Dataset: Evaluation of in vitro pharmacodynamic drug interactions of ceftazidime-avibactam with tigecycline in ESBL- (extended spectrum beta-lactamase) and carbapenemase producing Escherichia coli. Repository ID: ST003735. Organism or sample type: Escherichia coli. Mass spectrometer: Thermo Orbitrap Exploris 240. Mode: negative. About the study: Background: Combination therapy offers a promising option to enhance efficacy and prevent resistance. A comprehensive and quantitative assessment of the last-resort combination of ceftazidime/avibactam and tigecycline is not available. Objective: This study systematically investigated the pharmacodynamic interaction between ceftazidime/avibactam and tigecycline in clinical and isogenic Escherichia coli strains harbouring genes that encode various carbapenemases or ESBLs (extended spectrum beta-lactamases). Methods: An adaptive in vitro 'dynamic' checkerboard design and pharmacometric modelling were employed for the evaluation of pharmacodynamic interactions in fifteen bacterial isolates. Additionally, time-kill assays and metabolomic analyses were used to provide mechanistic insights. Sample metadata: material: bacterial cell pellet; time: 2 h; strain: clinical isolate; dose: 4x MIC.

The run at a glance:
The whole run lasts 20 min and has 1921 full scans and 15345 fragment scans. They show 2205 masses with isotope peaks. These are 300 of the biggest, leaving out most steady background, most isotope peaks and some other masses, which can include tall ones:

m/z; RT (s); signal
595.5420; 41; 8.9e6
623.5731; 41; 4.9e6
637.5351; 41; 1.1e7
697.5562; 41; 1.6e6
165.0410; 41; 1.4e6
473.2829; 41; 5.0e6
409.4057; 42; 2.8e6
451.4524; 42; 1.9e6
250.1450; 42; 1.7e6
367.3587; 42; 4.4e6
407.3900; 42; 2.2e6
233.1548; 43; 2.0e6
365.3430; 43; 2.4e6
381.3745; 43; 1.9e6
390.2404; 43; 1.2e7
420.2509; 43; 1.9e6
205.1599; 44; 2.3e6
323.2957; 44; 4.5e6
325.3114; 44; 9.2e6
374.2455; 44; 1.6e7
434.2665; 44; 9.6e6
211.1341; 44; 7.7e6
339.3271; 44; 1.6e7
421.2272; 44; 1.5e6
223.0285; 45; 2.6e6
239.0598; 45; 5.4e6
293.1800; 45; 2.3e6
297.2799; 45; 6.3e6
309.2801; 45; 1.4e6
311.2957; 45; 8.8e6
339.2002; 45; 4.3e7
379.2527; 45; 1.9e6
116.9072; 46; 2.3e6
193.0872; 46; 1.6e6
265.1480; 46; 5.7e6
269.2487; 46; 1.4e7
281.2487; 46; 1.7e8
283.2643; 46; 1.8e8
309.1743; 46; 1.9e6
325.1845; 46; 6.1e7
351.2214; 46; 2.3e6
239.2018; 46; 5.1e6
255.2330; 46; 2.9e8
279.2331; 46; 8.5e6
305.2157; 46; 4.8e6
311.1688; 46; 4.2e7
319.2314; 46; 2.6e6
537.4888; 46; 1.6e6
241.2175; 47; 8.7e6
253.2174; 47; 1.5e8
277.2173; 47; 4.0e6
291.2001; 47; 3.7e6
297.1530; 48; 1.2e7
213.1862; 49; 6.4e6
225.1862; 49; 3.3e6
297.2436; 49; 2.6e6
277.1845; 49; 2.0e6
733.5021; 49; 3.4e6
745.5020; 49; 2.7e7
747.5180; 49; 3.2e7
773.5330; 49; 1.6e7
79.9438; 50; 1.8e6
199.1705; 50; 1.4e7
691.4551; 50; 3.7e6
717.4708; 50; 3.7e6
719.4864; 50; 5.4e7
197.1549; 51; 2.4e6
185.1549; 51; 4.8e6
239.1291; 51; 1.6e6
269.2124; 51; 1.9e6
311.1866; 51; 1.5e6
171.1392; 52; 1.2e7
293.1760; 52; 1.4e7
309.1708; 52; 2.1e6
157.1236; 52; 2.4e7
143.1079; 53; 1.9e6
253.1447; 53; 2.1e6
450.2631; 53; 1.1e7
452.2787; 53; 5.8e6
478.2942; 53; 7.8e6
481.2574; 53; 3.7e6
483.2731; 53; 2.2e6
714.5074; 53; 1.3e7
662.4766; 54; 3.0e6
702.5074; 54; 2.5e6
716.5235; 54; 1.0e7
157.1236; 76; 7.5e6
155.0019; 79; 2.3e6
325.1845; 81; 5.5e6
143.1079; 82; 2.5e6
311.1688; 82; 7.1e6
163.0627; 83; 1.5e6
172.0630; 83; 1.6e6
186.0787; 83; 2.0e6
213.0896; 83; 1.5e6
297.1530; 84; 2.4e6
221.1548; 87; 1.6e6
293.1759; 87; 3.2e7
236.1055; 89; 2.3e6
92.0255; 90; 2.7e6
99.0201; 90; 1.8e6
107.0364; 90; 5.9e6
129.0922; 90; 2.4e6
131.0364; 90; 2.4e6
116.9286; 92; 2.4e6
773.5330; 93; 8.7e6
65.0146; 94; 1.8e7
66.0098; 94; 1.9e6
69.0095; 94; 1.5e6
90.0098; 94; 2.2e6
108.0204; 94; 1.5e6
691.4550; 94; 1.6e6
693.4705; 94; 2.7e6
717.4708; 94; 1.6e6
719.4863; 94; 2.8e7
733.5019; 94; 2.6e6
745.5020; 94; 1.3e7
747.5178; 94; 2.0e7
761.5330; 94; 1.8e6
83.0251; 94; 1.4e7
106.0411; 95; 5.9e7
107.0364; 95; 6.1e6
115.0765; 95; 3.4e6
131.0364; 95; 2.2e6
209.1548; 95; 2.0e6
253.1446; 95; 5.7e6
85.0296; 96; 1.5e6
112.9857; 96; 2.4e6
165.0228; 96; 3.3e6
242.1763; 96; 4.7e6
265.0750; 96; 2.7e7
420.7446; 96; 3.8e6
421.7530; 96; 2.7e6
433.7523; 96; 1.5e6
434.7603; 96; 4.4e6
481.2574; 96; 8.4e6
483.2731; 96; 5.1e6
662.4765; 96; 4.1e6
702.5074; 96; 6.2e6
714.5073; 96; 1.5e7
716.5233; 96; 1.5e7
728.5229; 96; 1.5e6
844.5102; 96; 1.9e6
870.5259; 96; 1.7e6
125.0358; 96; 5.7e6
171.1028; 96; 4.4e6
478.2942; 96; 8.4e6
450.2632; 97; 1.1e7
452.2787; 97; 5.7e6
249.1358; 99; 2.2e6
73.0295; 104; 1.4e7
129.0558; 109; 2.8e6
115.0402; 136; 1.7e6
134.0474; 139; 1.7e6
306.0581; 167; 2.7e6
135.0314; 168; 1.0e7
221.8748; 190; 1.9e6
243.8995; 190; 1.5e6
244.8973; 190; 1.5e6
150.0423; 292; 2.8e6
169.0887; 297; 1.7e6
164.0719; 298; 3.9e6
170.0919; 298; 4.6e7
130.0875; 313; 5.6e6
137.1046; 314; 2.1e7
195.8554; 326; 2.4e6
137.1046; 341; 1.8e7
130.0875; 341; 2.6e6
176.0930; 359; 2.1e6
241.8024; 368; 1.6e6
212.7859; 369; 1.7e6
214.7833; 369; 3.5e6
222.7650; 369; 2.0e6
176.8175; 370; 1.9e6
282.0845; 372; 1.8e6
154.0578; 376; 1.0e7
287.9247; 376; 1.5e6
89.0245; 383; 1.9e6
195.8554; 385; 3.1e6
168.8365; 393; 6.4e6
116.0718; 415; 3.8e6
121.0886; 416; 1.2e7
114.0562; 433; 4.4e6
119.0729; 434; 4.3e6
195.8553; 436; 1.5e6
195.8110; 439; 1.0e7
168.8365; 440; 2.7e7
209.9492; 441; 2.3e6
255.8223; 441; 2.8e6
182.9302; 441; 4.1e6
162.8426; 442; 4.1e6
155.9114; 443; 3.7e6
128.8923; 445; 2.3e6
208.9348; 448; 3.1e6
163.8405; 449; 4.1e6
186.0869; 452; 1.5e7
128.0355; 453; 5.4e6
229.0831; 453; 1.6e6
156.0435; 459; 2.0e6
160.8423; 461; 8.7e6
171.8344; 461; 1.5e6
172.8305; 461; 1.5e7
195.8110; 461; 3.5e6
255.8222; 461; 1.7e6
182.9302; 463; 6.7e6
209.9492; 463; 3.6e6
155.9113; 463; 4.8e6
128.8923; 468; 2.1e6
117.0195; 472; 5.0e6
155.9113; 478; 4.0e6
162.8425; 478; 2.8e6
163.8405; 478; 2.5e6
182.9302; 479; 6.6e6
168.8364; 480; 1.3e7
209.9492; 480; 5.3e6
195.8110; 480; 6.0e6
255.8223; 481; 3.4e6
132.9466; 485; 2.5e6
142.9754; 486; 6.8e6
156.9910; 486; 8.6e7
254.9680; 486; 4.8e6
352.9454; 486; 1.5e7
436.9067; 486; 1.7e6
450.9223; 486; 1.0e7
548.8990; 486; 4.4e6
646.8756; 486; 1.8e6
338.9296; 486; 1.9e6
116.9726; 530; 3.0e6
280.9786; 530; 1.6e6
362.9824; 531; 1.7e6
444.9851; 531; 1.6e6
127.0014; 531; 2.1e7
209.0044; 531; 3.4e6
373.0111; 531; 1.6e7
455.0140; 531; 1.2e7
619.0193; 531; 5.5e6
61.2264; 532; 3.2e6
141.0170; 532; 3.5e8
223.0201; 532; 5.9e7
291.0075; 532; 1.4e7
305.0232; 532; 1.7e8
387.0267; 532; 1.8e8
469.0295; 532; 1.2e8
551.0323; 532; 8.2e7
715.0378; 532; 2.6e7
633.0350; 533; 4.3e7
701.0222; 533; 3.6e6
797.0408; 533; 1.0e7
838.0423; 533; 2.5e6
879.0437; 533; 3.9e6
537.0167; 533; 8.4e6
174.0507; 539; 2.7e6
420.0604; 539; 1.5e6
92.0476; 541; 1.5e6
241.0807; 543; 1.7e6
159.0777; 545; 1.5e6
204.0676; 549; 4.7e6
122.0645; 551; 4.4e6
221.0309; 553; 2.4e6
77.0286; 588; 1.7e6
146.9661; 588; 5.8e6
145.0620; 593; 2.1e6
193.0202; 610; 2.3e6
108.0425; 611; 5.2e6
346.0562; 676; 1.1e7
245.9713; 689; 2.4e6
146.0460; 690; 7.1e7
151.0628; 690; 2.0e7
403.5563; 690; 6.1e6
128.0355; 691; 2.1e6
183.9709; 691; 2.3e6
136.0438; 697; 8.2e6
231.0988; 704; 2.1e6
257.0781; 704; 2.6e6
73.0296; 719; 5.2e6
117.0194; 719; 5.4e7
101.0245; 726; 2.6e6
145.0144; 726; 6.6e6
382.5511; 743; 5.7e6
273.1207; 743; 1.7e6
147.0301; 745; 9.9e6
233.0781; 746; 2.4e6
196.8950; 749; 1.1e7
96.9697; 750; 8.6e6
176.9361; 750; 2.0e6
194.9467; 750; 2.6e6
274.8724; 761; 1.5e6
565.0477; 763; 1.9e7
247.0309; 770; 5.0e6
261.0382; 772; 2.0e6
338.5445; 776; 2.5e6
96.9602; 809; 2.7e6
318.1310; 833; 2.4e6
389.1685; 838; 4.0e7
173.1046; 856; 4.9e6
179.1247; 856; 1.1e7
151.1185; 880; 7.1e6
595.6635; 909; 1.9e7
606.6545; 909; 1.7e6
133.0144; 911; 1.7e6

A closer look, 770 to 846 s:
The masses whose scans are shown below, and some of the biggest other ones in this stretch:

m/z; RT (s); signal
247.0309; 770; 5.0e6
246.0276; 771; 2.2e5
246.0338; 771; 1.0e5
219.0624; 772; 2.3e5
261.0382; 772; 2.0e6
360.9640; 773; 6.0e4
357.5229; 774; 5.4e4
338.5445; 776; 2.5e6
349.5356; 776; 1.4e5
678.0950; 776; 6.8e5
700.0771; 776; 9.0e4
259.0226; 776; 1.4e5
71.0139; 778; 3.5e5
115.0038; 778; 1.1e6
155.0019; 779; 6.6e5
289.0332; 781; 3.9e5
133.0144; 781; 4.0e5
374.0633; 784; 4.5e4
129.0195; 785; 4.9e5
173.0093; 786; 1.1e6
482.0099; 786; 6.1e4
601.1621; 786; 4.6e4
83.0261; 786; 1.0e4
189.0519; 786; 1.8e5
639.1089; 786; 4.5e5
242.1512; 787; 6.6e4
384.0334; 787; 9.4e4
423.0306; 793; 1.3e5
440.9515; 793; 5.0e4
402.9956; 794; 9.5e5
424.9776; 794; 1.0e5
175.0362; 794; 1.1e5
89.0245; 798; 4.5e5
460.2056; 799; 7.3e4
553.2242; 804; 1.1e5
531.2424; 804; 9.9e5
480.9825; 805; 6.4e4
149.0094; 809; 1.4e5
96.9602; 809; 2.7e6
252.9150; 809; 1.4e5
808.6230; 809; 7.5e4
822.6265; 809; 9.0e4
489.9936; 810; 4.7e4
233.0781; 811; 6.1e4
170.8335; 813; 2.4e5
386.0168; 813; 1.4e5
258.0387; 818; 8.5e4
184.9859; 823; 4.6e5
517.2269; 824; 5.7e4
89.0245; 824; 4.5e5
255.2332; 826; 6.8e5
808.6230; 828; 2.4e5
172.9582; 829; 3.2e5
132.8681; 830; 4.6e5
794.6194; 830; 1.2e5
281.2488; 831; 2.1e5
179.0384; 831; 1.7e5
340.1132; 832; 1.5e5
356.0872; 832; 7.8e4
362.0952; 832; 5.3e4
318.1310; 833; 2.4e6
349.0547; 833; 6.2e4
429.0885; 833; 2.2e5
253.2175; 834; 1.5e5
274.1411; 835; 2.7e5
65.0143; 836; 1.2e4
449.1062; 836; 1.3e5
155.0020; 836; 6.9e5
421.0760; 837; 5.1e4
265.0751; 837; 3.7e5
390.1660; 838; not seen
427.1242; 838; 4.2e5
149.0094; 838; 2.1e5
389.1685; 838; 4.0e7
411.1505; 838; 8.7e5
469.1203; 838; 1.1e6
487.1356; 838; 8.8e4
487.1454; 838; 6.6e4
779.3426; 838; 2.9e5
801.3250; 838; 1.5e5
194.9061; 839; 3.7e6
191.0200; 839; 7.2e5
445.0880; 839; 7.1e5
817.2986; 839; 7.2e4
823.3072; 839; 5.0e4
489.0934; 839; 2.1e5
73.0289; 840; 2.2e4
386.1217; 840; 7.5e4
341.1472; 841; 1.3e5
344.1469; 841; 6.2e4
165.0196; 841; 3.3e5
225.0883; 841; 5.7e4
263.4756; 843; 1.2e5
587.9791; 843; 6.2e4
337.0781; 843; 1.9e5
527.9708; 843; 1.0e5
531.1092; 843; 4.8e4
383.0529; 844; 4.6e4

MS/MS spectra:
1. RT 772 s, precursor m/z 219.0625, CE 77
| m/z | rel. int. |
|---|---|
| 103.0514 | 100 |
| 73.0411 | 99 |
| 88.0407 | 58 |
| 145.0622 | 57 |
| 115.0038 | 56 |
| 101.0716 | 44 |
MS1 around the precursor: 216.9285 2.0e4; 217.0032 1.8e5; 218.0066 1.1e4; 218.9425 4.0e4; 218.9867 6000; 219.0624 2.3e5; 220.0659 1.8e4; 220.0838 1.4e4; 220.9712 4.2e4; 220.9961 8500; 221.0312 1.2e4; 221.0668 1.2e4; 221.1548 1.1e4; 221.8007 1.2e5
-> Composition C7H11N2O6-; not identified further. Estimated probability 1.00. Likely class: Carboxylic acids and derivatives.
Annotated peaks:
- m/z 145.0622 C5H9N2O3- loss of C2H2O3
- m/z 115.0038 C4H3O4- loss of C3H8N2O2
- m/z 103.0514 C3H7N2O2- loss of C4H4O4
- m/z 101.0716 C4H9N2O- loss of C3H2O5
- m/z 88.0407 C3H6NO2- loss of C4H5NO4
- m/z 73.0411 C2H5N2O- loss of C5H6O5

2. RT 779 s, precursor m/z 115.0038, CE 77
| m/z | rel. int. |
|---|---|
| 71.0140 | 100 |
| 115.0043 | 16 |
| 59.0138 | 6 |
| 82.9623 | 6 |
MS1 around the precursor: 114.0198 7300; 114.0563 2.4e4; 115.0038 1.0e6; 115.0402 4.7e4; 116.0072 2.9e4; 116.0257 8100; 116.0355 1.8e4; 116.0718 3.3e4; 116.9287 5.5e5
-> Composition C4H3O4-; not identified further. May be an in-source fragment. Estimated probability 1.00.
Annotated peaks:
- m/z 115.0043 C4H3O4- precursor
- m/z 71.0140 C3H3O2- loss of CO2
- m/z 59.0138 C2H3O2- loss of C2O2

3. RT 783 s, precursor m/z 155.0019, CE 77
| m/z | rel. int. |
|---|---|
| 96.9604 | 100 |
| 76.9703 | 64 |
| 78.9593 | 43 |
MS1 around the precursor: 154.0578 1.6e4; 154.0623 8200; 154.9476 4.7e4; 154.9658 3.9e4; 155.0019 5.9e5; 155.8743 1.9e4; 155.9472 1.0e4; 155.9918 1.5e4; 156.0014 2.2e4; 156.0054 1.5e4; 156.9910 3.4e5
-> Composition C3H7O5S-; not identified further. Estimated probability 0.97.
Annotated peaks:
- m/z 96.9604 HO4S- loss of C3H6O
- m/z 76.9703 CHO2S- loss of C2H6O3

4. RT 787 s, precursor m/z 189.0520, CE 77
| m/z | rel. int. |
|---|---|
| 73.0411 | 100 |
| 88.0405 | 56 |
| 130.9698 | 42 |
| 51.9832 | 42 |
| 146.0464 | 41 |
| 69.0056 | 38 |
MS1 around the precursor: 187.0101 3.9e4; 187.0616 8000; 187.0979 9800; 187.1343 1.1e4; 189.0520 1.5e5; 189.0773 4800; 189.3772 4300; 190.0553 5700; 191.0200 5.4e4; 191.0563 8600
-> Composition C6H9N2O5-; not identified further. Estimated probability 0.94.
Structure candidates for C6H10N2O5 [M-H]-, most likely first:
- Glycyl-dl-aspartic acid, NCC(=O)NC(CC(=O)O)C(=O)O, p=46%
- N-carbamyl-glutamine, NC(=O)NC(CCC(=O)O)C(=O)O, p=4%
- not listed, p=50%
Annotated peaks:
- m/z 146.0464 C5H8NO4- loss of HNCO
- m/z 88.0405 C3H6NO2- loss of C3H3NO3
- m/z 73.0411 C2H5N2O- loss of C4H4O4

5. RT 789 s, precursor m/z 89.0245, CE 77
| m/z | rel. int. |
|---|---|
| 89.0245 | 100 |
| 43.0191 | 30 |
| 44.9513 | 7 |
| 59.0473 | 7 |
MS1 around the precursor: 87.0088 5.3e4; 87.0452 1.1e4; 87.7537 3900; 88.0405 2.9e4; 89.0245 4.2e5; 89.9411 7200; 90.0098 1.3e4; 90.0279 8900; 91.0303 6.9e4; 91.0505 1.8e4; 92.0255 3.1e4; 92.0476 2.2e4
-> Composition C3H5O3-; not identified further. Estimated probability 1.00.
Annotated peaks:
- m/z 89.0245 C3H5O3- precursor
- m/z 43.0191 C2H3O- loss of CH2O2

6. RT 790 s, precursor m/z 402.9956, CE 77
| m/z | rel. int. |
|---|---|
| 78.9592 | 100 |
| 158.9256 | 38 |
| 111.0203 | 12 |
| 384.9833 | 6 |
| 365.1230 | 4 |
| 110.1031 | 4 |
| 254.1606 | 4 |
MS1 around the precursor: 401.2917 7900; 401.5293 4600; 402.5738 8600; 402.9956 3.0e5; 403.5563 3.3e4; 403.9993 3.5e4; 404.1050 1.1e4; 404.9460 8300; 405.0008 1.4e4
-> Uridine 5'-diphosphate, O=c1ccn(C2OC(COP(=O)(O)OP(=O)(O)O)C(O)C2O)c(=O)[nH]1 or a close isomer (C9H14N2O12P2, [M-H]-). Estimated probability 0.94. Likely class: Pyrimidine nucleotides.
Structure candidates for C9H14N2O12P2 [M-H]-, most likely first:
- Uridine 5'-diphosphate, O=c1ccn(C2OC(COP(=O)(O)OP(=O)(O)O)C(O)C2O)c(=O)[nH]1, p=39%
- not listed, p=61%
Annotated peaks:
- m/z 384.9833 C9H11N2O11P2- loss of H2O
- m/z 111.0203 C4H3N2O2-
- m/z 78.9592 O3P-

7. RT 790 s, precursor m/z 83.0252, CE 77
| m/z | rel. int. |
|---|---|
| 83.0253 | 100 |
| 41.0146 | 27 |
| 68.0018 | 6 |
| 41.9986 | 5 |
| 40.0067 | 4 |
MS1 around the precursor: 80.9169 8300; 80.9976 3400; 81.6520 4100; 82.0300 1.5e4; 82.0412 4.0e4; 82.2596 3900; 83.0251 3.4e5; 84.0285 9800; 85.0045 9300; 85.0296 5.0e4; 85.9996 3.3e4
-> C3H3N2O-; most likely C3H4N2O as [M-H]-. No structure assigned. Estimated probability 0.98.
Structure candidates for C3H4N2O [M-H]-, most likely first:
- N-cyanoacetamide, CC(=O)NC#N, p=43%
- not listed, p=57%
Annotated peaks:
- m/z 83.0253 C3H3N2O- precursor
- m/z 68.0018 C2N2O-•
- m/z 41.9986 CNO- loss of C2H3N

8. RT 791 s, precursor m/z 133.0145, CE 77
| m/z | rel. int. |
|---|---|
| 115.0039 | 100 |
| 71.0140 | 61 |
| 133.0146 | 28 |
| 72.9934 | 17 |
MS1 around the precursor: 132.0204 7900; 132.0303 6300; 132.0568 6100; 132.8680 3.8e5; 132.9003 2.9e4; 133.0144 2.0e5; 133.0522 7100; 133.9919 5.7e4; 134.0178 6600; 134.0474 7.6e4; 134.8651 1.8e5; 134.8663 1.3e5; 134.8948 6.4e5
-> Composition C4H5O5-; not identified further. Estimated probability 1.00. Likely class: Hydroxy acids and derivatives.
Annotated peaks:
- m/z 133.0146 C4H5O5- precursor
- m/z 115.0039 C4H3O4- loss of H2O
- m/z 72.9934 C2HO3- loss of C2H4O2
- m/z 71.0140 C3H3O2- loss of CH2O3

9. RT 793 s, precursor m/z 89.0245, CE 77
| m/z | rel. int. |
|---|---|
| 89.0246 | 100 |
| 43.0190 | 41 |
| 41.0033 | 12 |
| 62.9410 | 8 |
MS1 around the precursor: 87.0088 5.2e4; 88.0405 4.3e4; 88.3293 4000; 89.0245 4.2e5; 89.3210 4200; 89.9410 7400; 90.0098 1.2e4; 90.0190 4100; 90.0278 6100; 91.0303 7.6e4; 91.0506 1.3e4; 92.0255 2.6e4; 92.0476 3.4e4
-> Composition C3H5O3-; not identified further. Estimated probability 1.00.
Annotated peaks:
- m/z 89.0246 C3H5O3- precursor
- m/z 43.0190 C2H3O- loss of CH2O2
- m/z 41.0033 C2HO- loss of CH4O2

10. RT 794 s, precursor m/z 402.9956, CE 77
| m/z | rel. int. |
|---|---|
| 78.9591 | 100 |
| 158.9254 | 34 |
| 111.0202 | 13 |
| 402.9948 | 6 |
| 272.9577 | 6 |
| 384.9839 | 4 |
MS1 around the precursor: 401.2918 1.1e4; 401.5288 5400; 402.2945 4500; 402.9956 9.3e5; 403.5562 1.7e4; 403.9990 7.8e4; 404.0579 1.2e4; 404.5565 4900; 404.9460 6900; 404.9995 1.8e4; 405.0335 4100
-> Putatively Uridine 5'-diphosphate (C9H14N2O12P2, [M-H]-): C1(O)C(COP(=O)(O)OP(=O)(O)O)OC(n2ccc(=O)[nH]c2=O)C1O. Belongs to Nucleosides, nucleotides, and analogues > Pyrimidine nucleotides.
Annotated peaks:
- m/z 402.9948 C9H13N2O12P2- precursor
- m/z 272.9577 C5H7O9P2- loss of C4H6N2O3
- m/z 111.0202 C4H3N2O2- (piece *n1ccc(=O)[nH]c1=O)
- m/z 78.9591 O3P- metaphosphate

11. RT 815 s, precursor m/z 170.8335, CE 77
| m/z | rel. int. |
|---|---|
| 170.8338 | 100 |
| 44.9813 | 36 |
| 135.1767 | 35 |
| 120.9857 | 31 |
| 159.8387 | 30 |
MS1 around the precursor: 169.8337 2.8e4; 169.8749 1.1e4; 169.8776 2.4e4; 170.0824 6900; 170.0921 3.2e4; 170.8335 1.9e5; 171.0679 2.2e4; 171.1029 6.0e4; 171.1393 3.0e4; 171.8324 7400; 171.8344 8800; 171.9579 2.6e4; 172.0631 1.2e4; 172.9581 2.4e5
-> Likely inorganic or metal-containing ion. Estimated probability 0.65.

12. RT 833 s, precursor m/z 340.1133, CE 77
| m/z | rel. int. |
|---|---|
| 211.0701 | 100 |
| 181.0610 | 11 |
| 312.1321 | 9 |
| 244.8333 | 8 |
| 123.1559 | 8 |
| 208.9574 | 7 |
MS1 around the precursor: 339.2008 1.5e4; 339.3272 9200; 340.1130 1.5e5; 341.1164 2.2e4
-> [M+Na-2H]- of C12H21N3O7; best candidate, uncertain: gamma-glutamyl-meso-diaminopimelic acid, NC(CCCC(NC(=O)CCC(N)C(=O)O)C(=O)O)C(=O)O. Estimated probability 0.60. Likely class: Carboxylic acids and derivatives. Another ion of the same compound would help confirm this.
Annotated peaks:
- m/z 211.0701 C7H12N2NaO4- loss of C5H7NO3
- m/z 181.0610 C8H9N2O3- loss of C4H10NNaO4

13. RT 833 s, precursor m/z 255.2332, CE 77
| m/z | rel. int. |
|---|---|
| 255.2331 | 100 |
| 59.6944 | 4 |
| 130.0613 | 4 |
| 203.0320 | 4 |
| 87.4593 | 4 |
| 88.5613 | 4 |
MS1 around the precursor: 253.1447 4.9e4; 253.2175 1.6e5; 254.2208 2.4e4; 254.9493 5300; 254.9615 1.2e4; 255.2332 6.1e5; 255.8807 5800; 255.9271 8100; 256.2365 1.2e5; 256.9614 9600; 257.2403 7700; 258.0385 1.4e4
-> Composition C16H31O2-; not identified further. This scan alone may not settle the call.

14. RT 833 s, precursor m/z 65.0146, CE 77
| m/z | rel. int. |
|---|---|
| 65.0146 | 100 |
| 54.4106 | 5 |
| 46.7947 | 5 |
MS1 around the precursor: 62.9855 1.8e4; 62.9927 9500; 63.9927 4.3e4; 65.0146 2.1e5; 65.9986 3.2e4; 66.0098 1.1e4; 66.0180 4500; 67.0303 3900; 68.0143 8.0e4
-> Tentative composition C3HN2-. This scan alone may not settle the call.

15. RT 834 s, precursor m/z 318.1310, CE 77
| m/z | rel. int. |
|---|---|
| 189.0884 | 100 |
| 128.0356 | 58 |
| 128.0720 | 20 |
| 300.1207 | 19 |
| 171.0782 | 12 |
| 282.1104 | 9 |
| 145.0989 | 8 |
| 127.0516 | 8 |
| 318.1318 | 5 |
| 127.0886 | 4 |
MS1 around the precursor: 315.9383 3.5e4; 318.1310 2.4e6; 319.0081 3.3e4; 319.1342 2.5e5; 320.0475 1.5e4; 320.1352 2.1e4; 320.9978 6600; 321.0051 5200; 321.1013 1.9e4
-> Comes out with scan 12, and together they fit one molecule, C12H21N3O7, as [M+Na-2H]- there and [M-H]- here. So this ion is probably C12H20N3O7-.
Annotated peaks:
- m/z 318.1318 C12H20N3O7- precursor
- m/z 300.1207 C12H18N3O6- loss of H2O
- m/z 282.1104 C12H16N3O5- loss of 2 H2O
- m/z 189.0884 C7H13N2O4- loss of C5H7NO3
- m/z 171.0782 C7H11N2O3- loss of C5H9NO4
- m/z 145.0989 C6H13N2O2- loss of C6H7NO5
- m/z 128.0720 C6H10NO2- loss of C6H10N2O5
- m/z 128.0356 C5H6NO3- loss of C7H14N2O4
- m/z 127.0886 C6H11N2O- loss of C6H9NO6
- m/z 127.0516 C5H7N2O2- loss of C7H13NO5

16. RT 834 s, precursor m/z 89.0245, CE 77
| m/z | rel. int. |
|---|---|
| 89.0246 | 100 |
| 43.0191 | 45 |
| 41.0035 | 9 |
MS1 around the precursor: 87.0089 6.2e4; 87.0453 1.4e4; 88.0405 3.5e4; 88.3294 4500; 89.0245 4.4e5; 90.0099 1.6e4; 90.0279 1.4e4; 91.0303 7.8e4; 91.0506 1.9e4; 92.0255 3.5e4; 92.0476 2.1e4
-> Composition C3H5O3-; not identified further. Estimated probability 1.00.
Annotated peaks:
- m/z 89.0246 C3H5O3- precursor
- m/z 43.0191 C2H3O- loss of CH2O2
- m/z 41.0035 C2HO- loss of CH4O2

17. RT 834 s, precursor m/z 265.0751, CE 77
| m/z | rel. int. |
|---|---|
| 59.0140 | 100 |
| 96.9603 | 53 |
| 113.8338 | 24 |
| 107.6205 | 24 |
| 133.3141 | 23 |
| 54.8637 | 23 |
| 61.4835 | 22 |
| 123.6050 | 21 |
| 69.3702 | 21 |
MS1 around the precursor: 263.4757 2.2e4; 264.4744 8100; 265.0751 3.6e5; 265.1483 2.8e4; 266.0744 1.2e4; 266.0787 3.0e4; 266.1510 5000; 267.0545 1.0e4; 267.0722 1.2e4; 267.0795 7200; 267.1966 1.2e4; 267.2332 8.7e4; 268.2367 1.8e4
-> Tentative composition C10H17O6S-. This scan alone may not settle the call. Much of the strong signal is not assigned to this ion.

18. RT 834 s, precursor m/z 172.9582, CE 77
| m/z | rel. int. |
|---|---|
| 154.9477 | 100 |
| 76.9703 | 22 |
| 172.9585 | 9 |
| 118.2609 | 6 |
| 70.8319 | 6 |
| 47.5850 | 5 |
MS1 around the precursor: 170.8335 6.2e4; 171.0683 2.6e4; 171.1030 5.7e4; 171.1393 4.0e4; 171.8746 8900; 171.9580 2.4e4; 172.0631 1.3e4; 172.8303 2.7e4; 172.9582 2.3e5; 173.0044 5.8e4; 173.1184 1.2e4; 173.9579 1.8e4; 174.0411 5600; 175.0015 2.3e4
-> Composition C2H5O5S2-; not identified further. This scan alone may not settle the call. Estimated probability 0.92.
Annotated peaks:
- m/z 172.9585 C2H5O5S2- precursor
- m/z 154.9477 C2H3O4S2- loss of H2O
- m/z 76.9703 CHO2S- loss of CH4O3S

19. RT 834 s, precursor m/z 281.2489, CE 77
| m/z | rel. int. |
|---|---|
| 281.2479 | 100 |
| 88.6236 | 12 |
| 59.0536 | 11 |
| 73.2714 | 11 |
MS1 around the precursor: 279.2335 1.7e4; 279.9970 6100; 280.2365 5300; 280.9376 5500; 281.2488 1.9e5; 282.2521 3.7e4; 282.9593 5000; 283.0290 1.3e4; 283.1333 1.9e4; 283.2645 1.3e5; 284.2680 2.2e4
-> Composition C18H33O2-; not identified further. This scan alone may not settle the call.

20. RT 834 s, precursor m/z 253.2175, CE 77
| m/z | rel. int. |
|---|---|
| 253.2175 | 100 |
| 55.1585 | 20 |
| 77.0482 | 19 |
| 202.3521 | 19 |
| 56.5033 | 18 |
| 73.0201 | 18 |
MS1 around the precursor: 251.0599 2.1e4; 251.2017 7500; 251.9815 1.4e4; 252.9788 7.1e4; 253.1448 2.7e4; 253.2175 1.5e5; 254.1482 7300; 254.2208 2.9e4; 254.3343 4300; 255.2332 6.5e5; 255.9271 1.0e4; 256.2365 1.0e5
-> Composition C16H29O2-; not identified further. This scan alone may not settle the call.

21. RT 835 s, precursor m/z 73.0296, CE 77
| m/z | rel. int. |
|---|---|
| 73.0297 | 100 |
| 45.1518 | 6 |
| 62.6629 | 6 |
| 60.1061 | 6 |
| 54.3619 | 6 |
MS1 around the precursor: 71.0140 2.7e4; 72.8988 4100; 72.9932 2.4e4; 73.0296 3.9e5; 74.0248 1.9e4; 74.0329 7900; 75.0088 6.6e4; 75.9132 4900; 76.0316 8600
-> Composition C3H5O2-; not identified further. This scan alone may not settle the call.

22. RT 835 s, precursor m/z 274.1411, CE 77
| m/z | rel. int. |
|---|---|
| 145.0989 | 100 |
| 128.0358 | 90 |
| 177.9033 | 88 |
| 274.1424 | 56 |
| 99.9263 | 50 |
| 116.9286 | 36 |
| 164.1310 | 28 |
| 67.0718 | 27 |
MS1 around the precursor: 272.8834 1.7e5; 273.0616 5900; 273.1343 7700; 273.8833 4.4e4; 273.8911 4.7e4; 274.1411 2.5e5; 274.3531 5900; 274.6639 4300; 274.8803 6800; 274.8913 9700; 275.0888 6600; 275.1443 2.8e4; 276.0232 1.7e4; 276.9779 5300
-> Tentative composition C11H20N3O5-. This scan alone may not settle the call.

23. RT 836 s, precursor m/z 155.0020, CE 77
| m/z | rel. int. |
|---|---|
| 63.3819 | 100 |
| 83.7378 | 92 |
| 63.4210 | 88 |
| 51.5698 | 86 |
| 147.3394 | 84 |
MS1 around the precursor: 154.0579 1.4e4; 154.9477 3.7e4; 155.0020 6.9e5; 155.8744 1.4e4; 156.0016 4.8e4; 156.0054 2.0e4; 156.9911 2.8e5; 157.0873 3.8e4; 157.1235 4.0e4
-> Tentative composition C3H7O5S-. This scan alone may not settle the call. Much of the strong signal is not assigned to this ion.

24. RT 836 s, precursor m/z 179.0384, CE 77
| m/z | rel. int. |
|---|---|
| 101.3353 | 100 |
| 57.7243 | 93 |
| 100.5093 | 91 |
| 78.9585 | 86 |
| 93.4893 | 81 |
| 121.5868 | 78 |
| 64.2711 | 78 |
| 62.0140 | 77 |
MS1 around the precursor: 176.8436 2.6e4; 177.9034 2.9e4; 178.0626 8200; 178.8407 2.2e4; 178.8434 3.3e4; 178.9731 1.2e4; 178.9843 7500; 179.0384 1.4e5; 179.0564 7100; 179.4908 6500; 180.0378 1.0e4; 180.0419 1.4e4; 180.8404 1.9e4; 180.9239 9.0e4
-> Tentative composition C6H11O4S-. This scan alone may not settle the call. Much of the strong signal is not assigned to this ion.

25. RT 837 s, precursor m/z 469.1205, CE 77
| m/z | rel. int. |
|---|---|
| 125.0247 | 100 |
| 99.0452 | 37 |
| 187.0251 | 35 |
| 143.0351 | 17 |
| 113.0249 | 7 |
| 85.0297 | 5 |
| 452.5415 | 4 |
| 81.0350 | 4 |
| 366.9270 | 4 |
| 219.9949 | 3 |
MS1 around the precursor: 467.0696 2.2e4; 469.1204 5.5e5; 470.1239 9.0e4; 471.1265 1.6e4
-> Tentative composition C17H25O15-. Estimated probability 0.81. Likely class: Organooxygen compounds.
Annotated peaks:
- m/z 187.0251 C7H7O6-
- m/z 143.0351 C6H7O4-
- m/z 125.0247 C6H5O3-
- m/z 113.0249 C5H5O3-
- m/z 99.0452 C5H7O2-
- m/z 85.0297 C4H5O2-
- m/z 81.0350 C5H5O-

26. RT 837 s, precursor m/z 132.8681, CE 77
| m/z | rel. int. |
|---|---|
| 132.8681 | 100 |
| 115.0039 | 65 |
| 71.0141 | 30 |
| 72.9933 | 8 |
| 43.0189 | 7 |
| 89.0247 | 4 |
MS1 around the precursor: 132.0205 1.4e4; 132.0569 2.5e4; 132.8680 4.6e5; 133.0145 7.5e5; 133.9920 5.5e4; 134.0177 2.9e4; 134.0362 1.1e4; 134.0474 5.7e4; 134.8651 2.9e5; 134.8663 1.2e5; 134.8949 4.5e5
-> No confident formula. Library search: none. The spectrum may be mixed.

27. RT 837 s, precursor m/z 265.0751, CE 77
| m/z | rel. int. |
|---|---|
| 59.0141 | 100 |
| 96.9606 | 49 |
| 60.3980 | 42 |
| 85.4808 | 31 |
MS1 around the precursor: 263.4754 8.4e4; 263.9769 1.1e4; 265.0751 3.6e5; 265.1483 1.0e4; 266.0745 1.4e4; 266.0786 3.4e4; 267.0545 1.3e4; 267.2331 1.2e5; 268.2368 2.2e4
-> Tentative composition C10H17O6S-. This scan alone may not settle the call. Estimated probability 0.87.
Annotated peaks:
- m/z 96.9606 HO4S- loss of C10H16O2
- m/z 59.0141 C2H3O2-

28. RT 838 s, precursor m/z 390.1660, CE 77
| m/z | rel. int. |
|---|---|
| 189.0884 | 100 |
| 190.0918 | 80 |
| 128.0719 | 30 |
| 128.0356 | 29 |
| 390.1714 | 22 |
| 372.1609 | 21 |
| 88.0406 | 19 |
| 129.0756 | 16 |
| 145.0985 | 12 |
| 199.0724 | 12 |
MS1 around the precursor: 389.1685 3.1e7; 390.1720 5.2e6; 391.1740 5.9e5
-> No confident formula. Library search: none.

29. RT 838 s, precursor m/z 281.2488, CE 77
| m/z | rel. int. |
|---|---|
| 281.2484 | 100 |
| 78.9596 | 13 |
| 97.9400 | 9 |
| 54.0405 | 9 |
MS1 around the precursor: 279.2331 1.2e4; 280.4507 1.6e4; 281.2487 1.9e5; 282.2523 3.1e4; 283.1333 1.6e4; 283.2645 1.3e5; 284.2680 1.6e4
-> Composition C18H33O2-; not identified further.

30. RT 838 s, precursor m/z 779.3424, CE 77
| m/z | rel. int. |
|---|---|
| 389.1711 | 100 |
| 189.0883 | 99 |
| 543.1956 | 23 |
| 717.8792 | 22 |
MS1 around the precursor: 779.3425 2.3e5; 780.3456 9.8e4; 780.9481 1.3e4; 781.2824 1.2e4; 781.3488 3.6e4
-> Tentatively alanyl-gamma-glutamyl-meso-diaminopimelic acid, CC(N)C(=O)NC(CCC(=O)NC(CCCC(N)C(=O)O)C(=O)O)C(=O)O or a related isomer (C15H26N4O8, [2M-H]-). Another ion of the same compound would help confirm this. Estimated probability 0.60.
Annotated peaks:
- m/z 543.1956 C22H31N4O12-
- m/z 389.1711 C20H25N2O6-
- m/z 189.0883 C7H13N2O4-

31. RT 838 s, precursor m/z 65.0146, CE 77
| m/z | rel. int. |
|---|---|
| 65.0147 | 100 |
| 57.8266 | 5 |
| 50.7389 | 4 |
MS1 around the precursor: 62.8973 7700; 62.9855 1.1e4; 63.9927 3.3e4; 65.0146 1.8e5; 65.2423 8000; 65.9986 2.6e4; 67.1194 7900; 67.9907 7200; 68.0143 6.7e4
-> Composition C3HN2-; not identified further. This scan alone may not settle the call.

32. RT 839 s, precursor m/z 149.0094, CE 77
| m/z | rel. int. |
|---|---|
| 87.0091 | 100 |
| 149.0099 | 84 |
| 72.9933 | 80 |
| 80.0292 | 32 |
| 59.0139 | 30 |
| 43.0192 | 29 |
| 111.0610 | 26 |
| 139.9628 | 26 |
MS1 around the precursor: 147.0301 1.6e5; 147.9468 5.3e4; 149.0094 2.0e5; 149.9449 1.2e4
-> Likely Tartaric acid, O=C(O)C(O)C(O)C(=O)O (C4H6O6, [M-H]-). Estimated probability 0.77.
Structure candidates for C4H6O6 [M-H]-, most likely first:
- Tartaric acid, O=C(O)C(O)C(O)C(=O)O, p=77%
- 3-carboxyoxy-2-hydroxypropanoic acid, O=C(O)OCC(O)C(=O)O, p=3%
- not listed, p=20%
Annotated peaks:
- m/z 149.0099 C4H5O6- precursor
- m/z 87.0091 C3H3O3- loss of CH2O3
- m/z 72.9933 C2HO3- loss of C2H4O3
- m/z 59.0139 C2H3O2- acetate or sugar cross-ring ion
- m/z 43.0192 C2H3O- loss of C2H2O5

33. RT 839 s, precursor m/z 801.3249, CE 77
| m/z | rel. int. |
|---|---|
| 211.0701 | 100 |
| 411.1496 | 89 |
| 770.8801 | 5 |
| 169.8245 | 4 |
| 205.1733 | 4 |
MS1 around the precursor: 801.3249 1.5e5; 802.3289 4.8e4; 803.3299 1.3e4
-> Appears at about the same time as scan 30, and together they fit one molecule, C15H26N4O8, as [2M-H]- there and [2M+Na-2H]- here. The ion is then C30H50N8NaO16-.

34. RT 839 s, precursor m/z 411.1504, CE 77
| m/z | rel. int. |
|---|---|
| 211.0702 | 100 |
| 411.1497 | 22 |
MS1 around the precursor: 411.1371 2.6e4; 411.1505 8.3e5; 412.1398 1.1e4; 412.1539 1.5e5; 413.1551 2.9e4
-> Elutes with scan 30, and together they fit one molecule, C15H26N4O8, as [2M-H]- there and [M+Na-2H]- here. [M+Na-2H]- of C15H26N4O8; probably alanyl-gamma-glutamyl-meso-diaminopimelic acid, CC(N)C(=O)NC(CCC(=O)NC(CCCC(N)C(=O)O)C(=O)O)C(=O)O or a near isomer. Another ion of the same compound would help confirm this. Estimated probability 0.70.
Annotated peaks:
- m/z 411.1497 C15H24N4NaO8- precursor
- m/z 211.0702 C7H12N2NaO4-

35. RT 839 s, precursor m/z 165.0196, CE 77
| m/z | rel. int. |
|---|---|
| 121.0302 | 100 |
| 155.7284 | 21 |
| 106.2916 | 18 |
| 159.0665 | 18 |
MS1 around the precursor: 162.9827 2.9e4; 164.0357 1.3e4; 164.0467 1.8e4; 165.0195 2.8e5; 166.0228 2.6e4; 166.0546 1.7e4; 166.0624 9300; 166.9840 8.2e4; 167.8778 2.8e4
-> C8H5O4-; most likely C8H6O4 as [M-H]-. No structure assigned. This scan alone may not settle the call. Estimated probability 0.90.
Annotated peaks:
- m/z 121.0302 C7H5O2- loss of CO2

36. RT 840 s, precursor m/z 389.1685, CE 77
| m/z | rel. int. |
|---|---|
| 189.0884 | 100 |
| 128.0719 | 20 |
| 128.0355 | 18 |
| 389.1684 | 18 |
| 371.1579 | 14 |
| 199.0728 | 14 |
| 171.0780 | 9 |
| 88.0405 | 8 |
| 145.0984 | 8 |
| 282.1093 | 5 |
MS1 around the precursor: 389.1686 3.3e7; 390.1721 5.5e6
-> Comes out with scan 34, and the two masses fit one molecule, C15H26N4O8, as [M+Na-2H]- there and [M-H]- here. [M-H]- of C15H26N4O8; probably alanyl-gamma-glutamyl-meso-diaminopimelic acid, CC(N)C(=O)NC(CCC(=O)NC(CCCC(N)C(=O)O)C(=O)O)C(=O)O or a near isomer. Estimated probability 0.74.
Annotated peaks:
- m/z 389.1684 C15H25N4O8- precursor
- m/z 371.1579 C15H23N4O7- loss of H2O
- m/z 282.1093 C12H16N3O5- loss of C3H9NO3
- m/z 199.0728 C8H11N2O4- loss of C7H14N2O4
- m/z 189.0884 C7H13N2O4-
- m/z 171.0780 C7H11N2O3-
- m/z 145.0984 C6H13N2O2-
- m/z 128.0719 C6H10NO2-
- m/z 128.0355 C5H6NO3-
- m/z 88.0405 C3H6NO2-

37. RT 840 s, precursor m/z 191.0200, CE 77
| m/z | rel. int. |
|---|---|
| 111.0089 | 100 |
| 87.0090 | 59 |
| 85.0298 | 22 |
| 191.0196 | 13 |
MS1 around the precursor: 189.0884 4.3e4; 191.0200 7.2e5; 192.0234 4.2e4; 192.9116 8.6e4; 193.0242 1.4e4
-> [M-H]- of C6H8O7; probably Citric acid, O=C(O)CC(O)(CC(=O)O)C(=O)O or a near isomer. Estimated probability 0.72. Likely class: Carboxylic acids and derivatives.
Structure candidates for C6H8O7 [M-H]-, most likely first:
- Citric acid, O=C(O)CC(O)(CC(=O)O)C(=O)O, p=44%
- not listed, p=56%
Annotated peaks:
- m/z 191.0196 C6H7O7- precursor
- m/z 111.0089 C5H3O3- loss of CH4O4
- m/z 87.0090 C3H3O3- loss of C3H4O4
- m/z 85.0298 C4H5O2- loss of C2H2O5

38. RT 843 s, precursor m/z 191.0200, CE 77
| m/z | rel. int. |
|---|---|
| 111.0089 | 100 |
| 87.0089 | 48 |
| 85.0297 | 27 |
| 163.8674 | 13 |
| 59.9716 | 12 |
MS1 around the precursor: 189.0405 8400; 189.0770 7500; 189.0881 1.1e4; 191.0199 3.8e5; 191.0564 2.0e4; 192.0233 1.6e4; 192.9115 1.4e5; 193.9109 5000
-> [M-H]- of C6H8O7; probably Citric acid, O=C(O)CC(O)(CC(=O)O)C(=O)O or a near isomer. Estimated probability 0.80.
Structure candidates for C6H8O7 [M-H]-, most likely first:
- Citric acid, O=C(O)CC(O)(CC(=O)O)C(=O)O, p=48%
- 2-(dioxiran-3-ylmethyl)-2-hydroxybutanedioic acid, O=C(O)CC(O)(CC1OO1)C(=O)O, p=12%
- Glucaro-1,4-lactone, O=C1OC(C(O)C(=O)O)C(O)C1O, p=3%
- not listed, p=37%
Annotated peaks:
- m/z 111.0089 C5H3O3- loss of CH4O4
- m/z 87.0089 C3H3O3- loss of C3H4O4
- m/z 85.0297 C4H5O2- loss of C2H2O5

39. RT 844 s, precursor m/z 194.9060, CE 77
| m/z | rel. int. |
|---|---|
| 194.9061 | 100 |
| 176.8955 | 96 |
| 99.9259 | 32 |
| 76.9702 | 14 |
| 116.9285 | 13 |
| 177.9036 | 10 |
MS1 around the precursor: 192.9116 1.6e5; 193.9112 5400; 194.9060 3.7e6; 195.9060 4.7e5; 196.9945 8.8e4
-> Likely inorganic or metal-containing ion. Estimated probability 0.80.

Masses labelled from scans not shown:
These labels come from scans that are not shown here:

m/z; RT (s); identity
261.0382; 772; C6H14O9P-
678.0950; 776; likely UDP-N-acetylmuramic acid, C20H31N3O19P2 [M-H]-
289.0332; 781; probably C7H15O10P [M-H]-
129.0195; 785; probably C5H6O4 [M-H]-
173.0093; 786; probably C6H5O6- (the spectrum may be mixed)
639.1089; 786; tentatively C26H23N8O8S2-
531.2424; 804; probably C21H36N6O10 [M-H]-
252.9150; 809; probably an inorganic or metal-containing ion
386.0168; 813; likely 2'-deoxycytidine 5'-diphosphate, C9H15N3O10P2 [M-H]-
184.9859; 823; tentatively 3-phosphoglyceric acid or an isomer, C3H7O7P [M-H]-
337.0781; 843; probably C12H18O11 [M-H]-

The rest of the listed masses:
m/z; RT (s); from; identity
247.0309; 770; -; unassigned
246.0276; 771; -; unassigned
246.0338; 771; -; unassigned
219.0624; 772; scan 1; C7H11N2O6-
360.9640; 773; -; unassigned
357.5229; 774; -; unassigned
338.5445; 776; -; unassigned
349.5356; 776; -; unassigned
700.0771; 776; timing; probably [M+Na-2H]- of the molecule that gives 678.0950 (likely UDP-N-acetylmuramic acid)
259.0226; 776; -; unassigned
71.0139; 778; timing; probably an in-source fragment of the molecule that gives 115.0038 (C4H3O4-)
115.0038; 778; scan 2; C4H3O4-
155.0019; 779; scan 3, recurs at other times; C3H7O5S- (perhaps background, or a peak's tail)
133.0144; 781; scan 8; C4H5O5-
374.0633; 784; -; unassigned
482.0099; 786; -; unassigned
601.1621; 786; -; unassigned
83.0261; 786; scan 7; probably C3H4N2O [M-H]-
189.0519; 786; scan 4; C6H9N2O5-
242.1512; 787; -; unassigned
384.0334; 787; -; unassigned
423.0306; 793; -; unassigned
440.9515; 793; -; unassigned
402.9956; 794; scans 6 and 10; Uridine 5'-diphosphate or an isomer, C9H14N2O12P2 [M-H]-
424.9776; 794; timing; probably [M+Na-2H]- of the molecule that gives 402.9956 (Uridine 5'-diphosphate or an isomer)
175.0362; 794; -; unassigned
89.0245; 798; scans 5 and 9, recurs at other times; C3H5O3- (perhaps background, or a peak's tail)
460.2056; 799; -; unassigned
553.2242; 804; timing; probably [M+Na-2H]- of the molecule that gives 531.2424 (C21H36N6O10)
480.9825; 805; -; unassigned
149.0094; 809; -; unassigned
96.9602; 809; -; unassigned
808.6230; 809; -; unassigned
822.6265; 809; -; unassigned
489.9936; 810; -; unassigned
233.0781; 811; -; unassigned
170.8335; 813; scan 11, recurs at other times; probably an inorganic or metal-containing ion (perhaps background, or a peak's tail)
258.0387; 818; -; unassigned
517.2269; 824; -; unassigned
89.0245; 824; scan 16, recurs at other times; C3H5O3- (perhaps background, or a peak's tail)
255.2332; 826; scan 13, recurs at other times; probably C16H31O2- (perhaps background, or a peak's tail)
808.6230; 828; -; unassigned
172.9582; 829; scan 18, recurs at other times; probably C2H5O5S2- (perhaps background, or a peak's tail)
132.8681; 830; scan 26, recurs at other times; unassigned (perhaps background, or a peak's tail)
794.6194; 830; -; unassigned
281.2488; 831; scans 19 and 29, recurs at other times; probably C18H33O2- (perhaps background, or a peak's tail)
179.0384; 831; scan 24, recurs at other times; tentatively C6H11O4S- (the spectrum may be mixed) (perhaps background, or a peak's tail)
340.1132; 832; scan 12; tentatively gamma-glutamyl-meso-diaminopimelic acid, C12H21N3O7 [M+Na-2H]-
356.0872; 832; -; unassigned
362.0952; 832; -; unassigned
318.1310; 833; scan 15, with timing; probably [M-H]- of the molecule that gives 340.1132 (tentatively gamma-glutamyl-meso-diaminopimelic acid)
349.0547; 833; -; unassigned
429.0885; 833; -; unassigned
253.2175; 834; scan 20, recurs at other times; probably C16H29O2- (perhaps background, or a peak's tail)
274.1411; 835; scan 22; tentatively C11H20N3O5-
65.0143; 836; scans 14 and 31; tentatively C3HN2-
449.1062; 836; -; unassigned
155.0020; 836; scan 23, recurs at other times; tentatively C3H7O5S- (the spectrum may be mixed) (perhaps background, or a peak's tail)
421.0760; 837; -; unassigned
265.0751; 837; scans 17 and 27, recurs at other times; tentatively C10H17O6S- (the spectrum may be mixed) (perhaps background, or a peak's tail)
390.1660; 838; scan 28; unassigned
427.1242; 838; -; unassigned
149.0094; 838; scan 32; likely Tartaric acid, C4H6O6 [M-H]-
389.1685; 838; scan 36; likely alanyl-gamma-glutamyl-meso-diaminopimelic acid or an isomer, C15H26N4O8 [M-H]-
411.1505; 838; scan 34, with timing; probably [M+Na-2H]- of the molecule that gives 389.1685 (C15H26N4O8)
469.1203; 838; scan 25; tentatively C17H25O15-
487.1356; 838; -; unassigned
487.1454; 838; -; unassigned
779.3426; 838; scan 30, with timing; probably [2M-H]- of the molecule that gives 389.1685 (C15H26N4O8)
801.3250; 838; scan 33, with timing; probably [2M+Na-2H]- of the molecule that gives 389.1685 (C15H26N4O8)
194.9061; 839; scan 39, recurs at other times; probably an inorganic or metal-containing ion (perhaps background, or a peak's tail)
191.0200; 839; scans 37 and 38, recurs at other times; likely Citric acid or an isomer, C6H8O7 [M-H]- (perhaps background, or a peak's tail)
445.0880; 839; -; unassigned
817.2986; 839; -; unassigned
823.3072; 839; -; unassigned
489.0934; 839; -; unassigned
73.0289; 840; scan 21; probably C3H5O2-
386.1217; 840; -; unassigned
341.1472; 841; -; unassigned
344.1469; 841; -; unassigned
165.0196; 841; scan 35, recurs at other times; probably C8H6O4 [M-H]- (perhaps background, or a peak's tail)
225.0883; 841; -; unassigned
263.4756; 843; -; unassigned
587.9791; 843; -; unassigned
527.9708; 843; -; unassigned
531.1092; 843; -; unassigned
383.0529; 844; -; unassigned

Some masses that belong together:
- At 776 s, 2 masses probably come from one molecule, likely UDP-N-acetylmuramic acid (C20H31N3O19P2): 678.0950 [M-H]- and 700.0771 [M+Na-2H]-.
- At 794 s, 2 masses probably come from one molecule, Uridine 5'-diphosphate or an isomer (C9H14N2O12P2): 402.9956 [M-H]- and 424.9776 [M+Na-2H]-.
- At 804 s, 2 masses probably come from one molecule, C21H36N6O10: 531.2424 [M-H]- and 553.2242 [M+Na-2H]-.
- At 832 s, 2 masses probably come from one molecule, tentatively gamma-glutamyl-meso-diaminopimelic acid (C12H21N3O7): 340.1132 [M+Na-2H]- and 318.1310 [M-H]-.
- At 838 s, 4 masses probably come from one molecule, likely alanyl-gamma-glutamyl-meso-diaminopimelic acid or an isomer (C15H26N4O8): 389.1685 [M-H]-, 411.1505 [M+Na-2H]-, 779.3426 [2M-H]- and 801.3250 [2M+Na-2H]-.